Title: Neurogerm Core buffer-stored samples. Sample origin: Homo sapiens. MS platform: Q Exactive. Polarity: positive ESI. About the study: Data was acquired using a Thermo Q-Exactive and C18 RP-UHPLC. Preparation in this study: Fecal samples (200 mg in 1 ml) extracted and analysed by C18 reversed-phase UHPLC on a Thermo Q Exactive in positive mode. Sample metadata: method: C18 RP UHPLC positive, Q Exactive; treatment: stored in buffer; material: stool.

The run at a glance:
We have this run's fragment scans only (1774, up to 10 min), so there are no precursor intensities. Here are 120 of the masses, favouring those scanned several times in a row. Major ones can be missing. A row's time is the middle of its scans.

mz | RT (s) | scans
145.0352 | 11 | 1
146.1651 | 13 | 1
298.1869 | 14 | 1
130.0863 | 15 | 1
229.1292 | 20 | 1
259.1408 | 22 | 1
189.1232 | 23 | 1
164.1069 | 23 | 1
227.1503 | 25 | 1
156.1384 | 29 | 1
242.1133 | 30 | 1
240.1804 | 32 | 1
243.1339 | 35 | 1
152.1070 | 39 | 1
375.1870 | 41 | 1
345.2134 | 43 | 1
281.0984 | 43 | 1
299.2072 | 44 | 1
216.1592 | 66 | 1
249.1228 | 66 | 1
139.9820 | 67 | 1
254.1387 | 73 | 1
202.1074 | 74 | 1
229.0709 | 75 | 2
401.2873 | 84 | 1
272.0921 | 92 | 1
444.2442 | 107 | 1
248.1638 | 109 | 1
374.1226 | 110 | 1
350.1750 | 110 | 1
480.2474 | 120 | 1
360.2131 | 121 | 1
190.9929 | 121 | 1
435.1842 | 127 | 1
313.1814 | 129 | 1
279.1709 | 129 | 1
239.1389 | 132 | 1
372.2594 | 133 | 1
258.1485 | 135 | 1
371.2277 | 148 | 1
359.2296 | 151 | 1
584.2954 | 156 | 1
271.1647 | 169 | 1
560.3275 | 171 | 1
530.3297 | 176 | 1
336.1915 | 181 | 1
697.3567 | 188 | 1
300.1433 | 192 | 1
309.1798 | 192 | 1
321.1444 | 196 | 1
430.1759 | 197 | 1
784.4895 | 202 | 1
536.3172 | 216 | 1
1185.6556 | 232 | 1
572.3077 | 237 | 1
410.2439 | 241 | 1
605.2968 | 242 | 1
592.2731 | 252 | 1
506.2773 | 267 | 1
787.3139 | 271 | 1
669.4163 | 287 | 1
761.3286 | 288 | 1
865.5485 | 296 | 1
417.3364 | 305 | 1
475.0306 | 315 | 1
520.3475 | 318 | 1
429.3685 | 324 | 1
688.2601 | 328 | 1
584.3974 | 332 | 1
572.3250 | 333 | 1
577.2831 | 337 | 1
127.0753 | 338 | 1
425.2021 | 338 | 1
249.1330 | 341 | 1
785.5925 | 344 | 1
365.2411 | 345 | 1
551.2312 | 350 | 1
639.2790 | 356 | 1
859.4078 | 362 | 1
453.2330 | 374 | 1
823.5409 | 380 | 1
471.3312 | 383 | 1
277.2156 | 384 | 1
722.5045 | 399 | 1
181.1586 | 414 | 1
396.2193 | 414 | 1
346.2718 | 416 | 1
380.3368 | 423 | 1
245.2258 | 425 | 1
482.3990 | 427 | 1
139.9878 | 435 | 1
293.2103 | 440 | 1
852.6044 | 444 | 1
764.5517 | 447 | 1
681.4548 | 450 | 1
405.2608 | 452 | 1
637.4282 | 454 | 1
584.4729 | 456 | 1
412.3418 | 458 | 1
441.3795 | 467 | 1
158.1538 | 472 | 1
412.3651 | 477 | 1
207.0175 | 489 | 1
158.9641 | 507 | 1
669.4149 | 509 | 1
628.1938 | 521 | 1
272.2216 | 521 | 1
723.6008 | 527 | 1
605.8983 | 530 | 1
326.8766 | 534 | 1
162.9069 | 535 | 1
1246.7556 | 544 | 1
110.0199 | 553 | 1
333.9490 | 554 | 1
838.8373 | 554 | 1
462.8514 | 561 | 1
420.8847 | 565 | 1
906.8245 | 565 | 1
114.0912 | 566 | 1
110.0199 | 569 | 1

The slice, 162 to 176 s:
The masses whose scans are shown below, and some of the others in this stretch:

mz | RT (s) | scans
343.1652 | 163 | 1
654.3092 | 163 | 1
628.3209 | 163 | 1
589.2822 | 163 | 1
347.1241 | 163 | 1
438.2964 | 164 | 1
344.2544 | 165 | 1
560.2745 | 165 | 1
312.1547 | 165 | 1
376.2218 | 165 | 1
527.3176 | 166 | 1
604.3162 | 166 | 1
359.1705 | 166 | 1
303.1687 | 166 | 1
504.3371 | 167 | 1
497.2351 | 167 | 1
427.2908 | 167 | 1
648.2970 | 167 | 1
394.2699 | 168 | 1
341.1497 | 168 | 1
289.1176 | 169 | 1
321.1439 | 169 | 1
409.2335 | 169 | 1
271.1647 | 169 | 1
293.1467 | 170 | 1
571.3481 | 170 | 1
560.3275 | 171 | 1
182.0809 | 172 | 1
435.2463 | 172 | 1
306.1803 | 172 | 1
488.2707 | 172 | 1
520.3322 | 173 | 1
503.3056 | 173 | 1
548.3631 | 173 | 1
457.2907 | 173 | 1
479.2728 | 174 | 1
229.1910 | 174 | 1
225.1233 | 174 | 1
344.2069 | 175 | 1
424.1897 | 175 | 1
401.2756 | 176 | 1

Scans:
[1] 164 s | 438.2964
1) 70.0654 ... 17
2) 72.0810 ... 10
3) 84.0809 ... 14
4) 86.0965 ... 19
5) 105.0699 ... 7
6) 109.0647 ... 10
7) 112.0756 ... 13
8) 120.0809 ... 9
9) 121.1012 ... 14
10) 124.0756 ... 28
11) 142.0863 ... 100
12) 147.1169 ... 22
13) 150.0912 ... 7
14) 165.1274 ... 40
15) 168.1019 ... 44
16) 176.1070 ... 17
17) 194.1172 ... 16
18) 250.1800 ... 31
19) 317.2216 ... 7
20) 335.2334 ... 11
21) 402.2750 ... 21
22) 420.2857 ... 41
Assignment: Ion formula C23H40N3O5+; adduct and structure open. Estimated probability 0.94.
Peak formulas, by exact mass:
- 420.2857 = C23H38N3O4+ loss of H2O
- 402.2750 = C23H36N3O3+ loss of 2 H2O
- 335.2334 = C19H31N2O3+
- 317.2216 = C19H29N2O2+
- 250.1800 = C15H24NO2+
- 194.1172 = C11H16NO2+
- 176.1070 = C11H14NO+
- 168.1019 = C9H14NO2+
- 165.1274 = C11H17O+
- 150.0912 = C9H12NO+
- 147.1169 = C11H15+
- 142.0863 = C7H12NO2+
- 124.0756 = C7H10NO+
- 121.1012 = C9H13+
- 120.0809 = C8H10N+
- 112.0756 = C6H10NO+
- 109.0647 = C7H9O+
- 105.0699 = C8H9+
- 86.0965 = C5H12N+
- 84.0809 = C5H10N+
- 72.0810 = C4H10N+
- 70.0654 = C4H8N+

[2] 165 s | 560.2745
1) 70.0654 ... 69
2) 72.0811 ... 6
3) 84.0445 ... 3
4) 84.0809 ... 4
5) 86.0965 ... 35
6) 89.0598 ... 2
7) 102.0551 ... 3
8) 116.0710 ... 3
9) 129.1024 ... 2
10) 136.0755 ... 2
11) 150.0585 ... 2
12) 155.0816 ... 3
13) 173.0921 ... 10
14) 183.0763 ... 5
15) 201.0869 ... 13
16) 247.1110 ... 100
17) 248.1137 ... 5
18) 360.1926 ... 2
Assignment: Ion formula C24H42N5O8S+; adduct and structure open. Estimated probability 0.98. Likely class: Polypeptides.
Peak formulas, by exact mass:
- 201.0869 = C8H13N2O4+
- 183.0763 = C8H11N2O3+
- 173.0921 = C7H13N2O3+
- 86.0965 = C5H12N+
- 72.0811 = C4H10N+
- 70.0654 = C4H8N+

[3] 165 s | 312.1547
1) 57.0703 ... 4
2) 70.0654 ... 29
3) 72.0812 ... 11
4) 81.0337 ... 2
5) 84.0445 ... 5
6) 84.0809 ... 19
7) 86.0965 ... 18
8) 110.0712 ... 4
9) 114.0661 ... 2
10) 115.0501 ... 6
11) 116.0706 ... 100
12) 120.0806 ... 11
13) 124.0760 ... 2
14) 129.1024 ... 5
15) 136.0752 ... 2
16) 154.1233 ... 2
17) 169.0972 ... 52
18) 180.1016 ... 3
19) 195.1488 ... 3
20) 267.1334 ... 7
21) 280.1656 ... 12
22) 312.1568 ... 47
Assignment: Ion formula probably C14H22N3O5+. The call may need more than this one scan. Estimated probability 0.60.
Peak formulas, by exact mass:
- 312.1568 = precursor
- 267.1334 = C13H19N2O4+ loss of CH3NO
- 169.0972 = C8H13N2O2+
- 129.1024 = C6H13N2O+
- 120.0806 = C8H10N+
- 116.0706 = C5H10NO2+
- 115.0501 = C4H7N2O2+
- 110.0712 = C5H8N3+
- 86.0965 = C5H12N+
- 84.0809 = C5H10N+
- 84.0445 = C4H6NO+
- 72.0812 = C4H10N+
- 70.0654 = C4H8N+
- 57.0703 = C4H9+

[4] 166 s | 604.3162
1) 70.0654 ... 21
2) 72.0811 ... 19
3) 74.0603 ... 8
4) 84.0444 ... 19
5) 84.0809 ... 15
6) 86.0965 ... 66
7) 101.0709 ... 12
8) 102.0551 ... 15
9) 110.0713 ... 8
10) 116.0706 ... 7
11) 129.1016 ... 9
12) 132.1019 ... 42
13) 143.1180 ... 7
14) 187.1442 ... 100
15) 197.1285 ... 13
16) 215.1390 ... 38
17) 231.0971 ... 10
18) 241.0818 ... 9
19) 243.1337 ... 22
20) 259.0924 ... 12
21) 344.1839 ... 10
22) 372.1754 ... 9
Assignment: Ion C26H46N5O11+, likely [M+H]+ of C26H45N5O11; structure open. Estimated probability 0.96.
Peak formulas, by exact mass:
- 372.1754 = C16H26N3O7+
- 259.0924 = C10H15N2O6+
- 243.1337 = C11H19N2O4+
- 241.0818 = C10H13N2O5+
- 231.0971 = C9H15N2O5+
- 215.1390 = C10H19N2O3+
- 197.1285 = C10H17N2O2+
- 187.1442 = C9H19N2O2+
- 143.1180 = C7H15N2O+
- 132.1019 = C6H14NO2+
- 129.1016 = C6H13N2O+
- 116.0706 = C5H10NO2+
- 110.0713 = C5H8N3+
- 102.0551 = C4H8NO2+
- 101.0709 = C4H9N2O+
- 86.0965 = C5H12N+
- 84.0809 = C5H10N+
- 84.0444 = C4H6NO+
- 74.0603 = C3H8NO+
- 72.0811 = C4H10N+
- 70.0654 = C4H8N+

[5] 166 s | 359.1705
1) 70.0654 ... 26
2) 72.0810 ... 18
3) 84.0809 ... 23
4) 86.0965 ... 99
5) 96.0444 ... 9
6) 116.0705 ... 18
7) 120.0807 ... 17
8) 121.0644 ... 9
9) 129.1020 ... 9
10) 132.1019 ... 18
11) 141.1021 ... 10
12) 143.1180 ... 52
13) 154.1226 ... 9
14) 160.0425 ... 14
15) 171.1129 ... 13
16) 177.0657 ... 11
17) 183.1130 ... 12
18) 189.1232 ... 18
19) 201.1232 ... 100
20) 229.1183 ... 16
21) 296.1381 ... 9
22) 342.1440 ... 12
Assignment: Ion formula probably C18H23N4O4+. Estimated probability 0.69.
Peak formulas, by exact mass:
- 342.1440 = C18H20N3O4+ loss of NH3
- 296.1381 = C17H18N3O2+ loss of CH5NO2
- 229.1183 = C10H17N2O4+
- 201.1232 = C9H17N2O3+
- 189.1232 = C8H17N2O3+
- 183.1130 = C9H15N2O2+
- 177.0657 = C9H9N2O2+
- 171.1129 = C8H15N2O2+
- 154.1226 = C9H16NO+
- 143.1180 = C7H15N2O+
- 141.1021 = C7H13N2O+
- 132.1019 = C6H14NO2+
- 129.1020 = C6H13N2O+
- 121.0644 = C8H9O+
- 120.0807 = C8H10N+
- 116.0705 = C5H10NO2+
- 96.0444 = C5H6NO+
- 86.0965 = C5H12N+
- 84.0809 = C5H10N+
- 72.0810 = C4H10N+
- 70.0654 = C4H8N+

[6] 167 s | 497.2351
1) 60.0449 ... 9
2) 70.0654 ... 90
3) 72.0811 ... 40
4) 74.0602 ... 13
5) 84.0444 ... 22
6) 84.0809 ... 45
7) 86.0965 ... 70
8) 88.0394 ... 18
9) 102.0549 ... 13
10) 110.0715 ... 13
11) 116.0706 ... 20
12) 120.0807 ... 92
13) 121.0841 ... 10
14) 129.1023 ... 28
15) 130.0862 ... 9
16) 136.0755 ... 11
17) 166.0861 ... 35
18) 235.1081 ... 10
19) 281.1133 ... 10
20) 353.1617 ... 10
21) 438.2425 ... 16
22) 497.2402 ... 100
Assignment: Candidate ion formulas, none certain: C21H33N6O8+ 0.09. Fragments with one fitting formula: 130.0862 C6H12NO2+, 129.1023 C6H13N2O+, 120.0807 C8H10N+, 116.0706 C5H10NO2+, 110.0715 C5H8N3+, 102.0549 C4H8NO2+, 88.0394 C3H6NO2+, 86.0965 C5H12N+, 84.0809 C5H10N+, 84.0444 C4H6NO+, 74.0602 C3H8NO+, 72.0811 C4H10N+, 70.0654 C4H8N+, 60.0449 C2H6NO+.

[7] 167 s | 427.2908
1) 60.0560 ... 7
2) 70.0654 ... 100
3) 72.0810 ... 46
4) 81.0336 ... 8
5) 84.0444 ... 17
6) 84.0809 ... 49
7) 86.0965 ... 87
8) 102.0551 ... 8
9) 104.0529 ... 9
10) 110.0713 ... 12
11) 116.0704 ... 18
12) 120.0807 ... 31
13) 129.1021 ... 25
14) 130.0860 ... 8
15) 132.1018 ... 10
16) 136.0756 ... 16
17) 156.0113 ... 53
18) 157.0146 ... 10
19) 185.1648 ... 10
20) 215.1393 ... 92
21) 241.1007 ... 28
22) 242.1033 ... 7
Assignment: Ion formula probably C21H39N4O5+. Estimated probability 0.70.
Peak formulas, by exact mass:
- 215.1393 = C10H19N2O3+
- 185.1648 = C10H21N2O+
- 136.0756 = C8H10NO+
- 132.1018 = C6H14NO2+
- 130.0860 = C6H12NO2+
- 129.1021 = C6H13N2O+
- 120.0807 = C8H10N+
- 116.0704 = C5H10NO2+
- 110.0713 = C5H8N3+
- 102.0551 = C4H8NO2+
- 86.0965 = C5H12N+
- 84.0809 = C5H10N+
- 84.0444 = C4H6NO+
- 81.0336 = C5H5O+
- 72.0810 = C4H10N+
- 70.0654 = C4H8N+

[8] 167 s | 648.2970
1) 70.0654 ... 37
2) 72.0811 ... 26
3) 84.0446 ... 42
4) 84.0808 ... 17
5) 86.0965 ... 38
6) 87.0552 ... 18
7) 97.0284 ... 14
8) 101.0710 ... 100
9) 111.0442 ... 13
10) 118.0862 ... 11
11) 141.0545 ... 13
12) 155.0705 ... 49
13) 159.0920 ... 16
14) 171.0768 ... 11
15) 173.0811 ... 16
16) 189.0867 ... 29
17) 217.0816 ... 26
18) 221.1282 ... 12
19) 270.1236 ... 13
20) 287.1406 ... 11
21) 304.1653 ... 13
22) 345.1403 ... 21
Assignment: Fragments with one fitting formula: 171.0768 C7H11N2O3+, 159.0920 C10H11N2+, 155.0705 C8H11O3+, 141.0545 C7H9O3+, 118.0862 C5H12NO2+, 111.0442 C6H7O2+, 101.0710 C4H9N2O+, 97.0284 C5H5O2+, 87.0552 C3H7N2O+, 86.0965 C5H12N+, 84.0808 C5H10N+, 84.0446 C4H6NO+, 72.0811 C4H10N+, 70.0654 C4H8N+.

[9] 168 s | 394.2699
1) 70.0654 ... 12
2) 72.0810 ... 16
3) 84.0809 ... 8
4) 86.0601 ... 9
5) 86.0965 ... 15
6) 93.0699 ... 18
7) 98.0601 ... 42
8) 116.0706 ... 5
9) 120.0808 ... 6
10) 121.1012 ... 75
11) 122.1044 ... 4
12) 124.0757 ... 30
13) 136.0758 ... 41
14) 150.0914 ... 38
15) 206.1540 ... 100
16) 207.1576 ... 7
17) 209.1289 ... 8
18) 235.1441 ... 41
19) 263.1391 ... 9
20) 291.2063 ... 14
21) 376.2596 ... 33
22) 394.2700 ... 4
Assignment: Ion formula probably C21H36N3O4+. Estimated probability 0.80.
Peak formulas, by exact mass:
- 394.2700 = precursor
- 376.2596 = C21H34N3O3+ loss of H2O
- 291.2063 = C17H27N2O2+
- 263.1391 = C14H19N2O3+
- 235.1441 = C13H19N2O2+
- 209.1289 = C11H17N2O2+
- 206.1540 = C13H20NO+
- 150.0914 = C9H12NO+
- 136.0758 = C8H10NO+
- 124.0757 = C7H10NO+
- 121.1012 = C9H13+
- 120.0808 = C8H10N+
- 116.0706 = C5H10NO2+
- 98.0601 = C5H8NO+
- 93.0699 = C7H9+
- 86.0965 = C5H12N+
- 86.0601 = C4H8NO+
- 84.0809 = C5H10N+
- 72.0810 = C4H10N+
- 70.0654 = C4H8N+

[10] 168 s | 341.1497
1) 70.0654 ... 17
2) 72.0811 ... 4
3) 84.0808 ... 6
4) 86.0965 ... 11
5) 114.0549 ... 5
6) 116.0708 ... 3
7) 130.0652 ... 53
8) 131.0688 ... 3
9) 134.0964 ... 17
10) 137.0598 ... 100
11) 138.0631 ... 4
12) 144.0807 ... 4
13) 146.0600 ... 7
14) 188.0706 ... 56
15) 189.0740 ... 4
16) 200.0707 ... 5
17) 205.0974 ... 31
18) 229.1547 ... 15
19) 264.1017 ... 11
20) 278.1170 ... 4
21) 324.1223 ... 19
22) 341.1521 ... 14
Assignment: C19H20N2O4, [M+H]+: c1ccc2c(CC(NCc3ccc(O)c(OC)c3)C(=O)O)c[nH]c2c1 or an isomer (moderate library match).
Peak formulas, by exact mass:
- 341.1521 = precursor
- 324.1223 = C19H18NO4+ loss of NH3
- 278.1170 = C18H16NO2+ loss of CH5NO2
- 264.1017 = C17H14NO2+ loss of C2H7NO2
- 205.0974 = C11H13N2O2+
- 188.0706 = C11H10NO2+
- 146.0600 = C9H8NO+
- 144.0807 = C10H10N+
- 137.0598 = C8H9O2+
- 130.0652 = C9H8N+

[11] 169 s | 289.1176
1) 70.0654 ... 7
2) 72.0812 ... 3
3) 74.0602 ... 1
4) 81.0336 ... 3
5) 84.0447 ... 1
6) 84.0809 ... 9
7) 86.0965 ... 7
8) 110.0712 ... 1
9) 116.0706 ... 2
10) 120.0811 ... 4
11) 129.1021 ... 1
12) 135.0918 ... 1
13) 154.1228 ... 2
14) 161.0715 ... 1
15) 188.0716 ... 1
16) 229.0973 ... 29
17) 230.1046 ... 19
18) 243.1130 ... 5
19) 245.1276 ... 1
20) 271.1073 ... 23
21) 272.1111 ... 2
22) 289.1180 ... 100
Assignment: C15H17N2O4+ fits the precursor's mass; [M+H]+ of C15H16N2O4. Structure not assigned.
Peak formulas, by exact mass:
- 289.1180 = precursor
- 271.1073 = C15H15N2O3+ loss of H2O
- 243.1130 = C14H15N2O2+ loss of CH2O2
- 230.1046 = C13H14N2O2+•
- 229.0973 = C13H13N2O2+ loss of C2H4O2
- 120.0811 = C8H10N+
- 116.0706 = C5H10NO2+
- 86.0965 = C5H12N+
- 84.0809 = C5H10N+
- 81.0336 = C5H5O+
- 72.0812 = C4H10N+
- 70.0654 = C4H8N+

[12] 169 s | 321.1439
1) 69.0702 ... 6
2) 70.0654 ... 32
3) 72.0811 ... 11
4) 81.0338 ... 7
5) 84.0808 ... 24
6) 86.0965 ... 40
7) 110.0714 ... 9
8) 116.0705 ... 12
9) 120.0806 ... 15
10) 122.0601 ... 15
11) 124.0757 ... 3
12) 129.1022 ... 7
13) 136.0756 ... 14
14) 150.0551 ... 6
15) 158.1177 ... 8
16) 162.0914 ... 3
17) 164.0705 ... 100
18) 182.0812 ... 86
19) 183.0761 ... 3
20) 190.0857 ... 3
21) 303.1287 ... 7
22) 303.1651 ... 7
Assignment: Ion formula probably C16H21N2O5+. The call may need more than this one scan. Estimated probability 0.67.
Peak formulas, by exact mass:
- 182.0812 = C9H12NO3+
- 164.0705 = C9H10NO2+
- 158.1177 = C8H16NO2+
- 150.0551 = C8H8NO2+
- 136.0756 = C8H10NO+
- 129.1022 = C6H13N2O+
- 122.0601 = C7H8NO+
- 120.0806 = C8H10N+
- 116.0705 = C5H10NO2+
- 86.0965 = C5H12N+
- 84.0808 = C5H10N+
- 81.0338 = C5H5O+
- 72.0811 = C4H10N+
- 70.0654 = C4H8N+
- 69.0702 = C5H9+

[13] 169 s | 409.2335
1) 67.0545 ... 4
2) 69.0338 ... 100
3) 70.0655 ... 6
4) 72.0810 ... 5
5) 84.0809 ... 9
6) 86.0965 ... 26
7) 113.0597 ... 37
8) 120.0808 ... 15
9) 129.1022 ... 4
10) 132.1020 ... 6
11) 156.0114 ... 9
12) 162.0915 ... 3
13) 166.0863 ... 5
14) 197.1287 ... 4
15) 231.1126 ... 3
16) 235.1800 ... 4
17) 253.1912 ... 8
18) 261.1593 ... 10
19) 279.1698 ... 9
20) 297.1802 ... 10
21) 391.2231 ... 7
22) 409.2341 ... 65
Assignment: Ion formula probably C21H33N2O6+. Estimated probability 0.53.
Structure candidates for C21H32N2O6 [M+H]+, most likely first:
- CC(C)CNCC(O)C(Cc1ccc(O)cc1)NC(=O)OC1COC2OCCC12 0.11
- something else 0.89
Peak formulas, by exact mass:
- 409.2341 = precursor
- 391.2231 = C21H31N2O5+ loss of H2O
- 297.1802 = C15H25N2O4+
- 279.1698 = C15H23N2O3+
- 261.1593 = C15H21N2O2+
- 253.1912 = C14H25N2O2+
- 166.0863 = C9H12NO2+
- 132.1020 = C6H14NO2+
- 120.0808 = C8H10N+
- 113.0597 = C6H9O2+
- 86.0965 = C5H12N+
- 84.0809 = C5H10N+
- 72.0810 = C4H10N+
- 70.0655 = C4H8N+
- 69.0338 = C4H5O+

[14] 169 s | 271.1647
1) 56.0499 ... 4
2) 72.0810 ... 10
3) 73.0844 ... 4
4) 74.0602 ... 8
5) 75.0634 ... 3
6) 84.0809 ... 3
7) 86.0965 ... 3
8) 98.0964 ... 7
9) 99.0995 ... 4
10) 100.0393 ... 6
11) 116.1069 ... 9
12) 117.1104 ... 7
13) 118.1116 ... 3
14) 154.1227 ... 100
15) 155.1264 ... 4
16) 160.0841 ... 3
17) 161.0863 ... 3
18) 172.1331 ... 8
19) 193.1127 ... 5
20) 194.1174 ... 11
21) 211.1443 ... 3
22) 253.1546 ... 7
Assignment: Ion formula probably C13H23N2O4+. Estimated probability 0.65.
Peak formulas, by exact mass:
- 253.1546 = C13H21N2O3+ loss of H2O
- 194.1174 = C11H16NO2+ loss of C2H7NO2
- 172.1331 = C9H18NO2+ loss of C4H5NO2
- 154.1227 = C9H16NO+
- 116.1069 = C6H14NO+
- 100.0393 = C4H6NO2+
- 98.0964 = C6H12N+
- 74.0602 = C3H8NO+
- 72.0810 = C4H10N+
- 56.0499 = C3H6N+

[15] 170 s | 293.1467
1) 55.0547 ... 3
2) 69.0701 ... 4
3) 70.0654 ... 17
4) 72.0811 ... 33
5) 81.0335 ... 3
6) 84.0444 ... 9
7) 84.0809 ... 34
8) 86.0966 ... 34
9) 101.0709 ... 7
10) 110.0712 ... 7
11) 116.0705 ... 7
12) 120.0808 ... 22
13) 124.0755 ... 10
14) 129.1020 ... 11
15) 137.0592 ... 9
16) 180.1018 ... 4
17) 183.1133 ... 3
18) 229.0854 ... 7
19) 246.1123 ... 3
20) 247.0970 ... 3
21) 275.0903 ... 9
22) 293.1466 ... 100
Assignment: Candidate ion formulas, none certain: C10H21N4O6+ 0.40. Fragments with one fitting formula: 124.0755 C7H10NO+, 120.0808 C8H10N+, 116.0705 C5H10NO2+, 110.0712 C5H8N3+, 101.0709 C4H9N2O+, 86.0966 C5H12N+, 84.0809 C5H10N+, 84.0444 C4H6NO+, 81.0335 C5H5O+, 72.0811 C4H10N+, 70.0654 C4H8N+, 69.0701 C5H9+, 55.0547 C4H7+.

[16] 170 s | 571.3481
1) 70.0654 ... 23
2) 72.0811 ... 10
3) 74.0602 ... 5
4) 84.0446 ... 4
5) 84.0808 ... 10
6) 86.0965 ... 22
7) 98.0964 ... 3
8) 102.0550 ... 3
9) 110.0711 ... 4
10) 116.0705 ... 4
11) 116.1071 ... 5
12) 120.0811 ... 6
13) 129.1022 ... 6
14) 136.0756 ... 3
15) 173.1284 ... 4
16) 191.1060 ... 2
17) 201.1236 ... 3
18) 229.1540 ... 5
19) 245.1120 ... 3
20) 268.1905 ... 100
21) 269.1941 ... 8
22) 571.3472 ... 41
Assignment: Candidate ion formulas, none certain: C31H47N4O6+ 0.12. Fragments with one fitting formula: 129.1022 C6H13N2O+, 120.0811 C8H10N+, 86.0965 C5H12N+, 84.0808 C5H10N+, 74.0602 C3H8NO+, 72.0811 C4H10N+, 70.0654 C4H8N+.

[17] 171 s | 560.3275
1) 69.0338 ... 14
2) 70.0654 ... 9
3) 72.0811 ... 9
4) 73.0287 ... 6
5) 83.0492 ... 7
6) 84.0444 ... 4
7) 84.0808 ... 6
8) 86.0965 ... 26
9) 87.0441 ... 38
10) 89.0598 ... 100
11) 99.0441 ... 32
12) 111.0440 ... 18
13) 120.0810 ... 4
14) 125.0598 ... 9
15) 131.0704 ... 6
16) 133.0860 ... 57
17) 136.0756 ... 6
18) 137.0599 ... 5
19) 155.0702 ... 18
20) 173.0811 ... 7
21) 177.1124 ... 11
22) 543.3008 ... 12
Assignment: Ion formula C24H50NO13+; adduct and structure open. Estimated probability 0.99.
Peak formulas, by exact mass:
- 543.3008 = C24H47O13+ loss of NH3
- 177.1124 = C8H17O4+
- 173.0811 = C8H13O4+
- 155.0702 = C8H11O3+
- 137.0599 = C8H9O2+
- 133.0860 = C6H13O3+
- 131.0704 = C6H11O3+
- 125.0598 = C7H9O2+
- 111.0440 = C6H7O2+
- 99.0441 = C5H7O2+
- 89.0598 = C4H9O2+
- 87.0441 = C4H7O2+
- 83.0492 = C5H7O+
- 73.0287 = C3H5O2+
- 69.0338 = C4H5O+

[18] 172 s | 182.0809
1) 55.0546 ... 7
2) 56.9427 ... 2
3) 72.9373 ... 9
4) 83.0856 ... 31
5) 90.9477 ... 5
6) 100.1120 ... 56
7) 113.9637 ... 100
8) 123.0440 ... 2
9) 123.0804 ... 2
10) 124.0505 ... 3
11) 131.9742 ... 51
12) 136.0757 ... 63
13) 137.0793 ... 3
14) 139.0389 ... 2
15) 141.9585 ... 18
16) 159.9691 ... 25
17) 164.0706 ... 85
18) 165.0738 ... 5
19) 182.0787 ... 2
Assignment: Ion formula probably C9H12NO3+.

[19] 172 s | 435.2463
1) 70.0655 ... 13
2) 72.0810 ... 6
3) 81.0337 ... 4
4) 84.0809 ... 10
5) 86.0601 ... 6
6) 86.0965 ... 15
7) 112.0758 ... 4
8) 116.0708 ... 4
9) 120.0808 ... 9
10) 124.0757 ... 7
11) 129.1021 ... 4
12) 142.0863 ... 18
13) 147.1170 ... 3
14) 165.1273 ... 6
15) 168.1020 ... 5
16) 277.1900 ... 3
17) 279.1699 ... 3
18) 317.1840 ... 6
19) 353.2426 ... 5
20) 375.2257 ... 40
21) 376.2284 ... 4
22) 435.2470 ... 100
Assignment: Precursor loses C2H4O2 to 375.2257. Fragments with one fitting formula: 165.1273 C11H17O+, 147.1170 C11H15+, 142.0863 C7H12NO2+, 129.1021 C6H13N2O+, 124.0757 C7H10NO+, 120.0808 C8H10N+, 116.0708 C5H10NO2+, 112.0758 C6H10NO+, 86.0965 C5H12N+, 86.0601 C4H8NO+, 84.0809 C5H10N+, 81.0337 C5H5O+, 72.0810 C4H10N+, 70.0655 C4H8N+.

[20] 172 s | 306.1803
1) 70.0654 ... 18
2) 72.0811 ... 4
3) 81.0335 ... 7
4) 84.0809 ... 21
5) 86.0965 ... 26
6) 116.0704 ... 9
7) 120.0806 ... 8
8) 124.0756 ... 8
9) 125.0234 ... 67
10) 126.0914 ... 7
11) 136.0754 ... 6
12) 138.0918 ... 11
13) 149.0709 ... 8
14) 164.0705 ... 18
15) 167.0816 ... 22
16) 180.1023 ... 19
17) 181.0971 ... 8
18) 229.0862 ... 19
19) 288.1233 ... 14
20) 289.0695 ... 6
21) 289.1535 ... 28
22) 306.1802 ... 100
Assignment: Ion formula probably C16H24N3O3+. Estimated probability 0.55.
Peak formulas, by exact mass:
- 306.1802 = precursor
- 289.1535 = C16H21N2O3+ loss of NH3
- 181.0971 = C9H13N2O2+
- 180.1023 = C10H14NO2+
- 167.0816 = C8H11N2O2+
- 164.0705 = C9H10NO2+
- 149.0709 = C8H9N2O+
- 138.0918 = C8H12NO+
- 136.0754 = C8H10NO+
- 126.0914 = C7H12NO+
- 125.0234 = C6H5O3+
- 124.0756 = C7H10NO+
- 120.0806 = C8H10N+
- 116.0704 = C5H10NO2+
- 86.0965 = C5H12N+
- 84.0809 = C5H10N+
- 81.0335 = C5H5O+
- 72.0811 = C4H10N+
- 70.0654 = C4H8N+

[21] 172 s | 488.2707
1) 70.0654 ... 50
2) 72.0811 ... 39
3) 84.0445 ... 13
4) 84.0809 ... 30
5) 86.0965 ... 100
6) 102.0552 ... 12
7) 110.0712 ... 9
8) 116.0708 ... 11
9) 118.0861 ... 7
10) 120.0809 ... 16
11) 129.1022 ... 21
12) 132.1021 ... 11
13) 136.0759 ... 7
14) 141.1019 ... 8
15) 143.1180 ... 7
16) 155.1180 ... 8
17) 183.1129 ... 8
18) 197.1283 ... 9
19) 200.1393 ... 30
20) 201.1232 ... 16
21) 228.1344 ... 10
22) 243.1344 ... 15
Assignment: Ion formula probably C21H38N5O8+. Estimated probability 0.78.
Peak formulas, by exact mass:
- 243.1344 = C11H19N2O4+
- 228.1344 = C10H18N3O3+
- 201.1232 = C9H17N2O3+
- 200.1393 = C9H18N3O2+
- 197.1283 = C10H17N2O2+
- 183.1129 = C9H15N2O2+
- 155.1180 = C8H15N2O+
- 143.1180 = C7H15N2O+
- 141.1019 = C7H13N2O+
- 136.0759 = C8H10NO+
- 132.1021 = C6H14NO2+
- 129.1022 = C6H13N2O+
- 120.0809 = C8H10N+
- 118.0861 = C5H12NO2+
- 116.0708 = C5H10NO2+
- 110.0712 = C5H8N3+
- 102.0552 = C4H8NO2+
- 86.0965 = C5H12N+
- 84.0809 = C5H10N+
- 84.0445 = C4H6NO+
- 72.0811 = C4H10N+
- 70.0654 = C4H8N+

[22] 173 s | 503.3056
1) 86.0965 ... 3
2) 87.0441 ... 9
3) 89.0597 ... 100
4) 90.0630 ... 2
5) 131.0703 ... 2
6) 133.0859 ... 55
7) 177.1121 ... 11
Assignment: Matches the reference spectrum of undecaethylene glycol. Formula C22H46O12, ion [M+H]+, structure OCCOCCOCCOCCOCCOCCOCCOCCOCCOCCOCCO. Compound class: Organic oxygen compounds > Organooxygen compounds.
Peak formulas, by exact mass:
- 177.1121 = C8H17O4+
- 133.0859 = C6H13O3+
- 131.0703 = C6H11O3+
- 89.0597 = C4H9O2+
- 87.0441 = C4H7O2+

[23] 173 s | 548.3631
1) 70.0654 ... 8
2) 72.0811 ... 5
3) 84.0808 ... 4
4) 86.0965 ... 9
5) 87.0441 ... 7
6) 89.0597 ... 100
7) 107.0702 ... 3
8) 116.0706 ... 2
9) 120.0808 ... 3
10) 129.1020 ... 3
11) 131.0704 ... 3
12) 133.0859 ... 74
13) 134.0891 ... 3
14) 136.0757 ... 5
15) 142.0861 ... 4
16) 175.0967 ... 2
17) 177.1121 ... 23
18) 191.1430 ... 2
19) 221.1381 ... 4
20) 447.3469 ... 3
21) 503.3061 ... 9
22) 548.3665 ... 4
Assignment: Ion formula probably C24H54NO12+. Estimated probability 0.66.
Peak formulas, by exact mass:
- 548.3665 = precursor
- 503.3061 = C22H47O12+ loss of C2H7N
- 177.1121 = C8H17O4+
- 142.0861 = C7H12NO2+
- 136.0757 = C8H10NO+
- 133.0859 = C6H13O3+
- 89.0597 = C4H9O2+
- 87.0441 = C4H7O2+
- 86.0965 = C5H12N+
- 72.0811 = C4H10N+
- 70.0654 = C4H8N+

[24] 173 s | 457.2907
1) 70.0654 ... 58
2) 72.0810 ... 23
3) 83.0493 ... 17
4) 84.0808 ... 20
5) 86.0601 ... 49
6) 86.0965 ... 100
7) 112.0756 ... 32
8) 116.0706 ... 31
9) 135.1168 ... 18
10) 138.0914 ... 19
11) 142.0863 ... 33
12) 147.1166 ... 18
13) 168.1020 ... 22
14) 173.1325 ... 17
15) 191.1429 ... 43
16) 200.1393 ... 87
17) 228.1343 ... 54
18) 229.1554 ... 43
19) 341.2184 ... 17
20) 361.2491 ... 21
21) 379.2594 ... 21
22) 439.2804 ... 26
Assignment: Ion C23H41N2O7+, likely [M+H]+ of C23H40N2O7; structure open. Estimated probability 0.71.
Peak formulas, by exact mass:
- 439.2804 = C23H39N2O6+ loss of H2O
- 379.2594 = C21H35N2O4+ loss of C2H6O3
- 361.2491 = C21H33N2O3+
- 341.2184 = C18H31NO5+•
- 229.1554 = C11H21N2O3+
- 191.1429 = C13H19O+
- 173.1325 = C13H17+
- 168.1020 = C9H14NO2+
- 147.1166 = C11H15+
- 142.0863 = C7H12NO2+
- 138.0914 = C8H12NO+
- 135.1168 = C10H15+
- 116.0706 = C5H10NO2+
- 112.0756 = C6H10NO+
- 86.0965 = C5H12N+
- 86.0601 = C4H8NO+
- 84.0808 = C5H10N+
- 83.0493 = C5H7O+
- 72.0810 = C4H10N+
- 70.0654 = C4H8N+

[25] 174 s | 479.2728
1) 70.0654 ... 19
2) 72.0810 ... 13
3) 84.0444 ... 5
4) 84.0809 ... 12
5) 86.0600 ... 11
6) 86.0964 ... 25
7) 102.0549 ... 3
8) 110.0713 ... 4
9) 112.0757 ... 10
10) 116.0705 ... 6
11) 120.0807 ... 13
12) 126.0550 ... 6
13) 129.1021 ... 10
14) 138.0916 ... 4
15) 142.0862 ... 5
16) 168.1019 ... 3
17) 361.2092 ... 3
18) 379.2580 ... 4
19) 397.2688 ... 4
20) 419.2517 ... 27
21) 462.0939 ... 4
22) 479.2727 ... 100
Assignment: Elutes with scan 24, and together they fit one molecule, C23H40N2O7, as [M+H]+ there and [M+Na]+ here. The ion is then C23H40N2NaO7+.
Peak formulas, by exact mass:
- 479.2727 = precursor
- 419.2517 = C21H36N2NaO5+ loss of C2H4O2
- 361.2092 = C18H30N2NaO4+
- 168.1019 = C9H14NO2+
- 142.0862 = C7H12NO2+
- 138.0916 = C8H12NO+
- 129.1021 = C6H13N2O+
- 126.0550 = C6H8NO2+
- 120.0807 = C8H10N+
- 116.0705 = C5H10NO2+
- 112.0757 = C6H10NO+
- 102.0549 = C4H8NO2+
- 86.0964 = C5H12N+
- 86.0600 = C4H8NO+
- 84.0809 = C5H10N+
- 84.0444 = C4H6NO+
- 72.0810 = C4H10N+
- 70.0654 = C4H8N+

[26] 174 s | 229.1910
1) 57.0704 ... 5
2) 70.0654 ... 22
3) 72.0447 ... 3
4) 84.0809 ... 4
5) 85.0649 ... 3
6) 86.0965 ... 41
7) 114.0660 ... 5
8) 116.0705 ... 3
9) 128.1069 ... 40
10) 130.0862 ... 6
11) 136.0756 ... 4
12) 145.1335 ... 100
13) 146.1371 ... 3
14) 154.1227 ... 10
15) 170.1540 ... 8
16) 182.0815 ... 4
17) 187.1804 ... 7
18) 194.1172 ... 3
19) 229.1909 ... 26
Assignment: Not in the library, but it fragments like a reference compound (CCC(=O)NCCCCCNC(C)=O) offset by +28.0313 = +C2H4. So [M+H]+ of C12H24N2O2. Treat the relationship as a lead only.
Peak formulas, by exact mass:
- 229.1909 = precursor
- 187.1804 = C10H23N2O+ loss of C2H2O
- 170.1540 = C10H20NO+ loss of C2H5NO
- 145.1335 = C7H17N2O+ loss of C5H8O
- 128.1069 = C7H14NO+
- 116.0705 = C5H10NO2+
- 86.0965 = C5H12N+
- 85.0649 = C5H9O+
- 84.0809 = C5H10N+
- 72.0447 = C3H6NO+
- 70.0654 = C4H8N+

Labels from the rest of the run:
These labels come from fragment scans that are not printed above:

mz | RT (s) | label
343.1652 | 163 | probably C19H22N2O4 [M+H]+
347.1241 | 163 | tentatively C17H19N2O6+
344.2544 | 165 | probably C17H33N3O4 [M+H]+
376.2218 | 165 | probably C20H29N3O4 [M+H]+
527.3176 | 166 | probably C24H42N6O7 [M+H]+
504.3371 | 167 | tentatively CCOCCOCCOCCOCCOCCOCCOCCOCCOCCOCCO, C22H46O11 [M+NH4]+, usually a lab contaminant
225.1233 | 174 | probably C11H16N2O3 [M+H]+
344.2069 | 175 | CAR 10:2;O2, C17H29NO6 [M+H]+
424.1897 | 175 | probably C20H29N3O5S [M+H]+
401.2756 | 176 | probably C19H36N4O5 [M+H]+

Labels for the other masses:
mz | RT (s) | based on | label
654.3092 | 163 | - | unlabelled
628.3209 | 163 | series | probably a PEG-type polymer or detergent, one of a series 44.026 Da apart in neutral mass
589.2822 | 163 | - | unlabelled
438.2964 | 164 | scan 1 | C23H40N3O5+
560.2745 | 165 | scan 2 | C24H42N5O8S+
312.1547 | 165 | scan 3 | tentatively C14H22N3O5+
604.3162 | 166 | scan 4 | probably C26H45N5O11 [M+H]+
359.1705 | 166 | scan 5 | tentatively C18H23N4O4+
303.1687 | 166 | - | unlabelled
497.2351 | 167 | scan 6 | unlabelled
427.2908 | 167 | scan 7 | tentatively C21H39N4O5+
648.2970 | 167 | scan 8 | unlabelled
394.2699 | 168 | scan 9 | tentatively C21H36N3O4+
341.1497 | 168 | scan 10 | tentatively COc1cc(CNC(Cc2c[nH]c3ccccc23)C(=O)O)ccc1O or an isomer, C19H20N2O4 [M+H]+
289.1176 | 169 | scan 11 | probably C15H16N2O4 [M+H]+
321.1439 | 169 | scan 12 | tentatively C16H21N2O5+
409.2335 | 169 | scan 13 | tentatively C21H33N2O6+
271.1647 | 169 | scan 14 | tentatively C13H23N2O4+
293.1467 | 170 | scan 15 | unlabelled
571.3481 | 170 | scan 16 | unlabelled
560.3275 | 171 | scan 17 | C24H50NO13+
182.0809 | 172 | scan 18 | tentatively C9H12NO3+
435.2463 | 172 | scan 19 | unlabelled
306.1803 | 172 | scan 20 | tentatively C16H24N3O3+
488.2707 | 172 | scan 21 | tentatively C21H38N5O8+
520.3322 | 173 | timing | probably [M+NH4]+ of the molecule that gives 503.3056 (putatively undecaethylene glycol), usually a lab contaminant
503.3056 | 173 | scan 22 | putatively undecaethylene glycol, C22H46O12 [M+H]+, usually a lab contaminant
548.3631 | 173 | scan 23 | tentatively C24H54NO12+, in a PEG-type series, so probably a contaminant
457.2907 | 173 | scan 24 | probably C23H40N2O7 [M+H]+
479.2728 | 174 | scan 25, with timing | probably [M+Na]+ of the molecule that gives 457.2907 (C23H40N2O7)
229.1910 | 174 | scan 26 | probably C12H24N2O2 [M+H]+

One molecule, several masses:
- At 173 s, 2 masses probably come from one molecule, putatively undecaethylene glycol (C22H46O12), usually a lab contaminant: 503.3056 [M+H]+ and 520.3322 [M+NH4]+.
- At 173 s, 2 masses probably come from one molecule, C23H40N2O7: 457.2907 [M+H]+ and 479.2728 [M+Na]+.